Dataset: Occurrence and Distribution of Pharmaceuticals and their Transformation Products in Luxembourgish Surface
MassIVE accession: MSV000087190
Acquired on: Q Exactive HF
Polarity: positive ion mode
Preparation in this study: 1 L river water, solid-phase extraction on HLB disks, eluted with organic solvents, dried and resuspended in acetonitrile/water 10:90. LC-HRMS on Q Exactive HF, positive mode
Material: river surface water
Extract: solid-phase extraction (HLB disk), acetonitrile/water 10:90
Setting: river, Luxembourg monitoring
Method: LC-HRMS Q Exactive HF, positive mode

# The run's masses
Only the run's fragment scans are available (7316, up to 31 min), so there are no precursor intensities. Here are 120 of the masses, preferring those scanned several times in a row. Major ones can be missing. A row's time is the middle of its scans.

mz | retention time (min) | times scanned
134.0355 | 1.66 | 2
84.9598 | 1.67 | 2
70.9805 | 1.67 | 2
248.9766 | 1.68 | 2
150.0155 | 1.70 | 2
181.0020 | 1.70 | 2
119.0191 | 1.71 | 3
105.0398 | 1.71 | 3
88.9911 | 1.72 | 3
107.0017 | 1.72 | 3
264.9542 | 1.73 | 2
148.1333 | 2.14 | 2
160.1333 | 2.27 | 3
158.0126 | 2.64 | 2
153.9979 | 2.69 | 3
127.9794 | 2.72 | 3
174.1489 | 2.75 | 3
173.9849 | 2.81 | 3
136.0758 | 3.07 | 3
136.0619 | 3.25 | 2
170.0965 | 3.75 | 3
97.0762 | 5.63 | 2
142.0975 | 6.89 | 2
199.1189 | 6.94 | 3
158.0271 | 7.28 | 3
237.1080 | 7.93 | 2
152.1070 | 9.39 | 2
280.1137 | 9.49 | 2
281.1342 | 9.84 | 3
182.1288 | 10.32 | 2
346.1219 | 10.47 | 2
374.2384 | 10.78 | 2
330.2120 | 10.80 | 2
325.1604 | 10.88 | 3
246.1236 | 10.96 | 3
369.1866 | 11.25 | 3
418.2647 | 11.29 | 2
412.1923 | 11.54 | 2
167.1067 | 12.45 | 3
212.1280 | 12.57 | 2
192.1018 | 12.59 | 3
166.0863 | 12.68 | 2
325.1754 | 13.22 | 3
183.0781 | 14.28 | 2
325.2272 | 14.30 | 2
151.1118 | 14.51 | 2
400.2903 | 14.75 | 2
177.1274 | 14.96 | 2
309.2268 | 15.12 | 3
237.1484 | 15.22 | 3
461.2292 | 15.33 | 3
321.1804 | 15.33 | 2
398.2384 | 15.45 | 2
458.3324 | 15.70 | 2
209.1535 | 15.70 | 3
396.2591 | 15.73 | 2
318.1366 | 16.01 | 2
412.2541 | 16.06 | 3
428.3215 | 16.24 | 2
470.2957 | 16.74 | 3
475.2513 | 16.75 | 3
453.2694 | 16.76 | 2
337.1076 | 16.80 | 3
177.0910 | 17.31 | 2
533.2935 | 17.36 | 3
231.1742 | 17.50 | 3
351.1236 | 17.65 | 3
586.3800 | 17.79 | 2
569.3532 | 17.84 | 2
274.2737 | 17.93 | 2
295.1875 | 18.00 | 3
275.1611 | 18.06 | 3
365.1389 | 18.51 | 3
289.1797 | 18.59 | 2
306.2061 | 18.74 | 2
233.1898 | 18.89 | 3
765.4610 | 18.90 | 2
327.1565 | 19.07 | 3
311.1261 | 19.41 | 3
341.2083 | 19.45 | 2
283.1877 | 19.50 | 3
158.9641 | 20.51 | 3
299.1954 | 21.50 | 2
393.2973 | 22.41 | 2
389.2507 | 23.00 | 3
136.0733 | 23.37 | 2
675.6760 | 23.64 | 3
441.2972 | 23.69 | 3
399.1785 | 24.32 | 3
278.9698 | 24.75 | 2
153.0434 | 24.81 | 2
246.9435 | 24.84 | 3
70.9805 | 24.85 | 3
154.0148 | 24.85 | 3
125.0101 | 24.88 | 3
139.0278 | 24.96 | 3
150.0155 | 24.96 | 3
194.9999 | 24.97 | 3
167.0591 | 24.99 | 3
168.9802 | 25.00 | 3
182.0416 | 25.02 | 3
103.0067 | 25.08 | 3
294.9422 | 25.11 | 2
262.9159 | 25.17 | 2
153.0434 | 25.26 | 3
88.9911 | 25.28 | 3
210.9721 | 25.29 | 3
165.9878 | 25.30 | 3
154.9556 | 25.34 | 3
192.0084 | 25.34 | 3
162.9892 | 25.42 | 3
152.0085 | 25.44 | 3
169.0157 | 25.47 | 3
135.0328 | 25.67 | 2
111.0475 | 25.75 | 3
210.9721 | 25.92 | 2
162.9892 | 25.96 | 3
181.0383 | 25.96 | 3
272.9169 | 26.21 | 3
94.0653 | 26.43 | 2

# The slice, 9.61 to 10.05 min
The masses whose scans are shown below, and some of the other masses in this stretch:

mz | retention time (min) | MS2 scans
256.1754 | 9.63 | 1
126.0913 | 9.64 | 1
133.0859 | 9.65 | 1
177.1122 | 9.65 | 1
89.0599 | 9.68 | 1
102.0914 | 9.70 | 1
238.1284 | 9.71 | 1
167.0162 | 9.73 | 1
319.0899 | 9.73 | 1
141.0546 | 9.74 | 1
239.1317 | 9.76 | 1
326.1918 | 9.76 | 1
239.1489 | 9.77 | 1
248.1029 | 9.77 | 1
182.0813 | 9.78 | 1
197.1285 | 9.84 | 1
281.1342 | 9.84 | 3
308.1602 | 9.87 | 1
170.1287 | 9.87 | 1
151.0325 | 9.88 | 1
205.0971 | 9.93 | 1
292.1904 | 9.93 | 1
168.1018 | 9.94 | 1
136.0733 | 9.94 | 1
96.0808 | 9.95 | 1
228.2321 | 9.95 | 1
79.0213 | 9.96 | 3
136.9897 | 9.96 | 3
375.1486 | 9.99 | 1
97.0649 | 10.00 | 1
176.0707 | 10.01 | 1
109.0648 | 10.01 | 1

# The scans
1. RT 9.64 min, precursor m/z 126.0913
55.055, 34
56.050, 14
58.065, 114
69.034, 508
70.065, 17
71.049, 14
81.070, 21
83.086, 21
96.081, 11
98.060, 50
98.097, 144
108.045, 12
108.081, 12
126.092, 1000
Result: Ion formula C7H12NO+; adduct and structure open. (p = 1.00).
Peak formulas, by exact mass:
m/z 126.092 C7H12NO+ precursor
m/z 98.097 C6H12N+ (CO lost)
m/z 98.060 C5H8NO+ (C2H4 lost)
m/z 83.086 C6H11+ (HNCO lost)
m/z 81.070 C6H9+ (CH3NO lost)
m/z 69.034 C4H5O+ (C3H7N lost)
m/z 58.065 C3H8N+ (C4H4O lost)
m/z 55.055 C4H7+ (C3H5NO lost)

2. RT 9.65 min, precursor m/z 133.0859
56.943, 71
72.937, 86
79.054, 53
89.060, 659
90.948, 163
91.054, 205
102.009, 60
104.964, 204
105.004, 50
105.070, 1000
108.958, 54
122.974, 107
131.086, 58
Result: Small ions: 89.060 C4H9O2+. Commonly read as 89.060 (polyethylene glycol unit), though other structures fit.

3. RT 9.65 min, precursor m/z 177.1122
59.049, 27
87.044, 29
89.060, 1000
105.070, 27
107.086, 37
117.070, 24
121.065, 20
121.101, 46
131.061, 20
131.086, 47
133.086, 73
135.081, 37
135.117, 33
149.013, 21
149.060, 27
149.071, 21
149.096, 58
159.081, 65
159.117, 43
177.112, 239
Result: Ion formula C8H17O4+; adduct and structure open. (p = 1.00).
Peak formulas, by exact mass:
m/z 177.112 C8H17O4+ precursor
m/z 133.086 C6H13O3+ (C2H4O lost)
m/z 89.060 C4H9O2+ (C4H8O2 lost)

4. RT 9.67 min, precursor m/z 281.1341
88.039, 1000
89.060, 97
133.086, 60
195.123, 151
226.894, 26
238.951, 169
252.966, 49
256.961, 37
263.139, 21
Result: Likely formula C10H20N2O7 ([M+H]+, ion C10H21N2O7+). (p = 0.93).
Ranked candidates for C10H20N2O7 [M+H]+:
2-[2-[2-(2-carbamoyloxyethoxy)ethoxy]ethoxy]ethyl carbamate, NC(=O)OCCOCCOCCOCCOC(N)=O, p=0.35
NC(=O)NC(=O)OCCOCCOCCOCCO (in silico), p=0.12
other, p=0.53
Peak formulas, by exact mass:
m/z 195.123 C8H19O5+ (C2H2N2O2 lost)
m/z 133.086 C6H13O3+
m/z 89.060 C4H9O2+
m/z 88.039 C3H6NO2+

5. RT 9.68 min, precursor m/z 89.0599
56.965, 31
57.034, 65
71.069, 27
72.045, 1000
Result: Tentative composition C4H9O2+. May be an in-source fragment. Much of the strong signal is not assigned to this ion.

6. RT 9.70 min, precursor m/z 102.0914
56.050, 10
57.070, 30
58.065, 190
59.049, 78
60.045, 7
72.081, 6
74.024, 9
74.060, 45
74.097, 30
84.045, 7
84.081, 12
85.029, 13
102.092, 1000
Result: Ion formula C5H12NO+; adduct and structure open. (p = 1.00).
Peak formulas, by exact mass:
m/z 102.092 C5H12NO+ precursor
m/z 84.081 C5H10N+ (H2O lost)
m/z 74.097 C4H12N+ (CO lost)
m/z 74.060 C3H8NO+ (C2H4 lost)
m/z 59.049 C3H7O+ (C2H5N lost)
m/z 58.065 C3H8N+ (C2H4O lost)
m/z 57.070 C4H9+ (CH3NO lost)
m/z 56.050 C3H6N+ (C2H6O lost)

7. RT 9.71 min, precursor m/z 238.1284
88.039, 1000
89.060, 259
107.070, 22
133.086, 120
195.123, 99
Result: Ion formula C9H20NO6+; adduct and structure open. (p = 1.00). Likely class: Carboxylic acids and derivatives.
Peak formulas, by exact mass:
m/z 195.123 C8H19O5+ (HNCO lost)
m/z 133.086 C6H13O3+
m/z 89.060 C4H9O2+
m/z 88.039 C3H6NO2+

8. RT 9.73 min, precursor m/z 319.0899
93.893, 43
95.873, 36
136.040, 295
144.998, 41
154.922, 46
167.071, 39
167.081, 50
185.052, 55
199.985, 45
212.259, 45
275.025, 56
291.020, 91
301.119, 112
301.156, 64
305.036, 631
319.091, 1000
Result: Ion formula C10H20KN2O7+; adduct and structure open. Another ion of the same compound would help confirm this.

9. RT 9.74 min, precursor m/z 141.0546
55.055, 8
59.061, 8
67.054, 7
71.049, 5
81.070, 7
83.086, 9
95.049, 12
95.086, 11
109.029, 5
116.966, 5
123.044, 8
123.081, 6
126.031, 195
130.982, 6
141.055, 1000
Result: Likely formula C7H8O3 ([M+H]+, ion C7H9O3+). (p = 0.99).
Ranked candidates for C7H8O3 [M+H]+:
Ethyl maltol, CCc1occc(=O)c1O, p=0.38
3-ethyl-5-hydroxypyran-4-one, CCc1cocc(O)c1=O, p=0.09
2,6-dihydroxy-4-methylcyclohexa-2,5-dien-1-one, CC1C=C(O)C(=O)C(O)=C1, p=0.05
3-Methoxycatechol, COc1cccc(O)c1O, p=0.04
other, p=0.44
Peak formulas, by exact mass:
m/z 141.055 C7H9O3+ precursor
m/z 126.031 C6H6O3+•
m/z 123.044 C7H7O2+ (H2O lost)
m/z 95.049 C6H7O+ (CH2O2 lost)
m/z 55.055 C4H7+ (C3H2O3 lost)

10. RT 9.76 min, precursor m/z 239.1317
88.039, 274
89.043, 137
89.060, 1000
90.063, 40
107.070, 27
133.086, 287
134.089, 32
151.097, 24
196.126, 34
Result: [M+H]+ of C9H19NO6; best candidate, uncertain: 2-[2-[2-(2-hydroxyethoxy)ethoxy]ethoxy]ethyl carbamate, NC(=O)OCCOCCOCCOCCO. (p = 0.69) Likely class: Carboxylic acids and derivatives. What was isolated is the M+1 isotope of that ion.

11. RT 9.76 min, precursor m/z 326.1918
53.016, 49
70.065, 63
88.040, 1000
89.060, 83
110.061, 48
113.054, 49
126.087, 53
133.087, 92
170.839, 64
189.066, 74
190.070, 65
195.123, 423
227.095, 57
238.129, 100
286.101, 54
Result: Small ions: 133.087 C6H13O3+, 89.060 C4H9O2+, 88.040 C3H6NO2+, 70.065 C4H8N+. Tentative formulas, best first: C12H28N3O7+ 0.45.

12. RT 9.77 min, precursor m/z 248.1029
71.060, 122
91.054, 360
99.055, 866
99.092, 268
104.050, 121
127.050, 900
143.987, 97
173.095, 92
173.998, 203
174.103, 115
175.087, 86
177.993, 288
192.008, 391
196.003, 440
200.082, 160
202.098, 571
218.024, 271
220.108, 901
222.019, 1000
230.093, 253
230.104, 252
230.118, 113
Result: Tentative composition C12H14N3O3+. (p = 0.59).
Peak formulas, by exact mass:
m/z 230.093 C12H12N3O2+ (H2O lost)
m/z 220.108 C11H14N3O2+ (CO lost)
m/z 202.098 C11H12N3O+ (CH2O2 lost)
m/z 200.082 C11H10N3O+ (CH4O2 lost)
m/z 175.087 C10H11N2O+ (C2H3NO2 lost)
m/z 174.103 C10H12N3+ (C2H2O3 lost)
m/z 127.050 C5H7N2O2+
m/z 104.050 C7H6N+
m/z 99.055 C4H7N2O+
m/z 91.054 C7H7+
m/z 71.060 C3H7N2+

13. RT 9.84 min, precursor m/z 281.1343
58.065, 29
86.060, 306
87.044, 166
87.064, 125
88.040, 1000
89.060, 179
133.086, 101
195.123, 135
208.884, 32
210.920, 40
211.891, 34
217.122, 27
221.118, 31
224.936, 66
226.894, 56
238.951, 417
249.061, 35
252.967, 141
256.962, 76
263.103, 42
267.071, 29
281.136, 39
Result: Small ions: 133.086 C6H13O3+, 89.060 C4H9O2+, 88.040 C3H6NO2+, 87.044 C4H7O2+, 86.060 C4H8NO+. Commonly read as 89.060 (polyethylene glycol unit), though other structures fit.

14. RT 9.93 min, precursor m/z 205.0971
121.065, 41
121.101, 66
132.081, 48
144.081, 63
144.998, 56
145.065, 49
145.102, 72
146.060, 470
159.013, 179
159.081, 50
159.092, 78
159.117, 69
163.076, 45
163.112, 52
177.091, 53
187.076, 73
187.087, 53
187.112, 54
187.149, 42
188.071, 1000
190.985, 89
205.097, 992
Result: Likely formula C11H12N2O2 ([M+H]+, ion C11H13N2O2+). (p = 0.85).
Ranked candidates for C11H12N2O2 [M+H]+:
Tryptophan, NC(Cc1c[nH]c2ccccc12)C(=O)O, p=0.26
2-(1H-indol-3-ylmethylamino)acetic acid, O=C(O)CNCc1c[nH]c2ccccc12, p=0.05
other, p=0.69
Peak formulas, by exact mass:
m/z 205.097 C11H13N2O2+ precursor
m/z 188.071 C11H10NO2+ (NH3 lost)
m/z 187.087 C11H11N2O+ (H2O lost)
m/z 163.076 C10H11O2+ (CH2N2 lost)
m/z 159.092 C10H11N2+ (CH2O2 lost)
m/z 146.060 C9H8NO+ (C2H5NO lost)
m/z 145.065 C10H9O+ (CH4N2O lost)
m/z 144.081 C10H10N+ (CH3NO2 lost)
m/z 132.081 C9H10N+ (C2H3NO2 lost)
m/z 121.101 C9H13+ (C2N2O2 lost)
m/z 121.065 C8H9O+ (C3H4N2O lost)

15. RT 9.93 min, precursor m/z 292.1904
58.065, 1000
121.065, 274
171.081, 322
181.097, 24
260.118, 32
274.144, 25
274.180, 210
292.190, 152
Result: Tentative composition C17H26NO3+. (p = 0.54).
Ranked candidates for C17H25NO3 [M+H]+:
COc1ccc(C(CN(C)C)C2(O)CCC(=O)CC2)cc1, p=0.10
COc1ccc(C(CN(C)C)C2(O)C=CCC(O)C2)cc1, p=0.05
COc1ccc(C(CN(C)C)C2(O)CCCCC2=O)cc1, p=0.04
other, p=0.81
Peak formulas, by exact mass:
m/z 292.190 C17H26NO3+ precursor
m/z 274.180 C17H24NO2+ (H2O lost)
m/z 121.065 C8H9O+
m/z 58.065 C3H8N+

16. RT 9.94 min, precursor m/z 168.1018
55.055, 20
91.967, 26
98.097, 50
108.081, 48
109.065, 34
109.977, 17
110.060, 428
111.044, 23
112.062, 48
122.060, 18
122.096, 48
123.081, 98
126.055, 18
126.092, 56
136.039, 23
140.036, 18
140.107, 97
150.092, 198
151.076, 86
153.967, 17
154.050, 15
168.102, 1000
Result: Ion formula C9H14NO2+; adduct and structure open. (p = 0.98).
Peak formulas, by exact mass:
m/z 168.102 C9H14NO2+ precursor
m/z 151.076 C9H11O2+ (NH3 lost)
m/z 150.092 C9H12NO+ (H2O lost)
m/z 140.107 C8H14NO+ (CO lost)
m/z 126.092 C7H12NO+ (C2H2O lost)
m/z 126.055 C6H8NO2+ (C3H6 lost)
m/z 123.081 C8H11O+ (CH3NO lost)
m/z 122.096 C8H12N+ (CH2O2 lost)
m/z 122.060 C7H8NO+ (C2H6O lost)
m/z 111.044 C6H7O2+ (C3H7N lost)
m/z 110.060 C6H8NO+ (C3H6O lost)
m/z 109.065 C7H9O+ (C2H5NO lost)
m/z 108.081 C7H10N+ (C2H4O2 lost)
m/z 98.097 C6H12N+ (C3H2O2 lost)
m/z 55.055 C4H7+

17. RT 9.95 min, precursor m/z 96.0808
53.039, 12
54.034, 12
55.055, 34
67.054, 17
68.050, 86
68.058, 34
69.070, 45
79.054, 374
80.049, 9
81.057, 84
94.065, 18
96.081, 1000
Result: Ion formula C6H10N+; adduct and structure open. (p = 1.00).
Peak formulas, by exact mass:
m/z 96.081 C6H10N+ precursor
m/z 79.054 C6H7+ (NH3 lost)
m/z 69.070 C5H9+ (HCN lost)
m/z 68.050 C4H6N+ (C2H4 lost)
m/z 67.054 C5H7+ (CH3N lost)
m/z 55.055 C4H7+ (C2H3N lost)

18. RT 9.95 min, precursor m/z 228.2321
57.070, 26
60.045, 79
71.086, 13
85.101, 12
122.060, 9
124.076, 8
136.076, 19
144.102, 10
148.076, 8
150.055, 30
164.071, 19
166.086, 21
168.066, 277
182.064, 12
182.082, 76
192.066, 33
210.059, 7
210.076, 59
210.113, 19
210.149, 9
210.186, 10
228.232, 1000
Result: Likely formula C14H29NO ([M+H]+, ion C14H30NO+).

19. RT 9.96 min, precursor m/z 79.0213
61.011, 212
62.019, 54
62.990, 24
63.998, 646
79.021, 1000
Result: Best structure, with high confidence: Dimethyl sulfoxide, C[S+](C)[O-] (C2H6OS, [M+H]+). (p = 0.90).
Ranked candidates for C2H6OS [M+H]+:
Dimethyl sulfoxide, C[S+](C)[O-], p=0.90
other, p=0.10
Peak formulas, by exact mass:
m/z 79.021 C2H7OS+ precursor
m/z 61.011 C2H5S+ (H2O lost)

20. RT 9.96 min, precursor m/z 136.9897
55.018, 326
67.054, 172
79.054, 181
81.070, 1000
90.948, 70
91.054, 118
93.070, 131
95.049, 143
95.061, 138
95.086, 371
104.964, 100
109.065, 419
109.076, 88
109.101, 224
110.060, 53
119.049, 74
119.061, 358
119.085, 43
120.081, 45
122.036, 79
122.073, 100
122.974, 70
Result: Small ions: 55.018 C3H3O+.

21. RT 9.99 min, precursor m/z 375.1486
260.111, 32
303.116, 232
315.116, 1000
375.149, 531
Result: Likely formula C18H22N4O3S ([M+H]+, ion C18H23N4O3S+). (p = 0.84).
Peak formulas, by exact mass:
m/z 375.149 C18H23N4O3S+ precursor
m/z 315.116 C17H19N2O2S+ (CH4N2O lost)
m/z 303.116 C16H19N2O2S+ (C2H4N2O lost)

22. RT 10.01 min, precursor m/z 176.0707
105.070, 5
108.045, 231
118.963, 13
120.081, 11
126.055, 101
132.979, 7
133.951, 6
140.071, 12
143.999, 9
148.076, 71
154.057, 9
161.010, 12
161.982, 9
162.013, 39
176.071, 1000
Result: Ion formula C10H10NO2+; adduct and structure open. (p = 0.99).
Peak formulas, by exact mass:
m/z 176.071 C10H10NO2+ precursor
m/z 148.076 C9H10NO+ (CO lost)
m/z 126.055 C6H8NO2+ (C4H2 lost)
m/z 120.081 C8H10N+ (C2O2 lost)
m/z 108.045 C6H6NO+ (C4H4O lost)

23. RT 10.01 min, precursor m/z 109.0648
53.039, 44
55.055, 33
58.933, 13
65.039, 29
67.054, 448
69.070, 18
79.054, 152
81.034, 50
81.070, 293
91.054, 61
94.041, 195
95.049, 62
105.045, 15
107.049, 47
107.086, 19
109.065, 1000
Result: Ion formula C7H9O+; adduct and structure open. May be an in-source fragment. (p = 1.00).
Peak formulas, by exact mass:
m/z 109.065 C7H9O+ precursor
m/z 95.049 C6H7O+ (CH2 lost)
m/z 94.041 C6H6O+•
m/z 91.054 C7H7+ (H2O lost)
m/z 81.070 C6H9+ (CO lost)
m/z 81.034 C5H5O+ (C2H4 lost)
m/z 79.054 C6H7+ (CH2O lost)
m/z 67.054 C5H7+ (C2H2O lost)
m/z 65.039 C5H5+ (C2H4O lost)
m/z 55.055 C4H7+ (C3H2O lost)
m/z 53.039 C4H5+ (C3H4O lost)

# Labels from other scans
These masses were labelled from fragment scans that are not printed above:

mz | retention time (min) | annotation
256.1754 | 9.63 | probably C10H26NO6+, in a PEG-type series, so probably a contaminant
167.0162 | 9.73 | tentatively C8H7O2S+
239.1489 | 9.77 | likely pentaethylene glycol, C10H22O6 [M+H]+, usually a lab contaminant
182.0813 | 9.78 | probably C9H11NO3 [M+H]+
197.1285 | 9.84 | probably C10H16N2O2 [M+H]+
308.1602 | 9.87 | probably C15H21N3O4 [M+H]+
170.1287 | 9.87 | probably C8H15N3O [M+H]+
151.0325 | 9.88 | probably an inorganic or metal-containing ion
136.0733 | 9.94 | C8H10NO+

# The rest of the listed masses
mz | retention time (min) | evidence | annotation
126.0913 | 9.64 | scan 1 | C7H12NO+
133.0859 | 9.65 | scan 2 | not assigned
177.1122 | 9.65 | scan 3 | C8H17O4+
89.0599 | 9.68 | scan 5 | tentatively C4H9O2+ (the spectrum may be mixed)
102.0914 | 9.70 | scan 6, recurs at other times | C5H12NO+ (perhaps background, or a peak's tail)
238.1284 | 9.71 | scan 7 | C9H20NO6+
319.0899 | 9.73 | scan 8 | probably C10H20KN2O7+
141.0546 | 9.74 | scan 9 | probably C7H8O3 [M+H]+
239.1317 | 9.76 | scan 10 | perhaps an isotope peak of C9H20NO6+
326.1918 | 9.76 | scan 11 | not assigned
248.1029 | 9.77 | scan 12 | tentatively C12H14N3O3+
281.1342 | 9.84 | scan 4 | probably C10H20N2O7 [M+H]+
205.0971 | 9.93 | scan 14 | probably C11H12N2O2 [M+H]+
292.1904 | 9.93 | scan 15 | tentatively C17H26NO3+
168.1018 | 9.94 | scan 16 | C9H14NO2+
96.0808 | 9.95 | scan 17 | C6H10N+
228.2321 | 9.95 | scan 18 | probably C14H29NO [M+H]+
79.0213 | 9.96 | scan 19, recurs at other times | Dimethyl sulfoxide, C2H6OS [M+H]+, usually a lab contaminant (perhaps background, or a peak's tail)
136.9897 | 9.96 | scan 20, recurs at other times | not assigned (perhaps background, or a peak's tail)
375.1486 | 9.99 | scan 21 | probably C18H22N4O3S [M+H]+
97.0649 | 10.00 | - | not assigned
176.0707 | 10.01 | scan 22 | C10H10NO2+
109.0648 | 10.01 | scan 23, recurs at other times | C7H9O+ (perhaps background, or a peak's tail)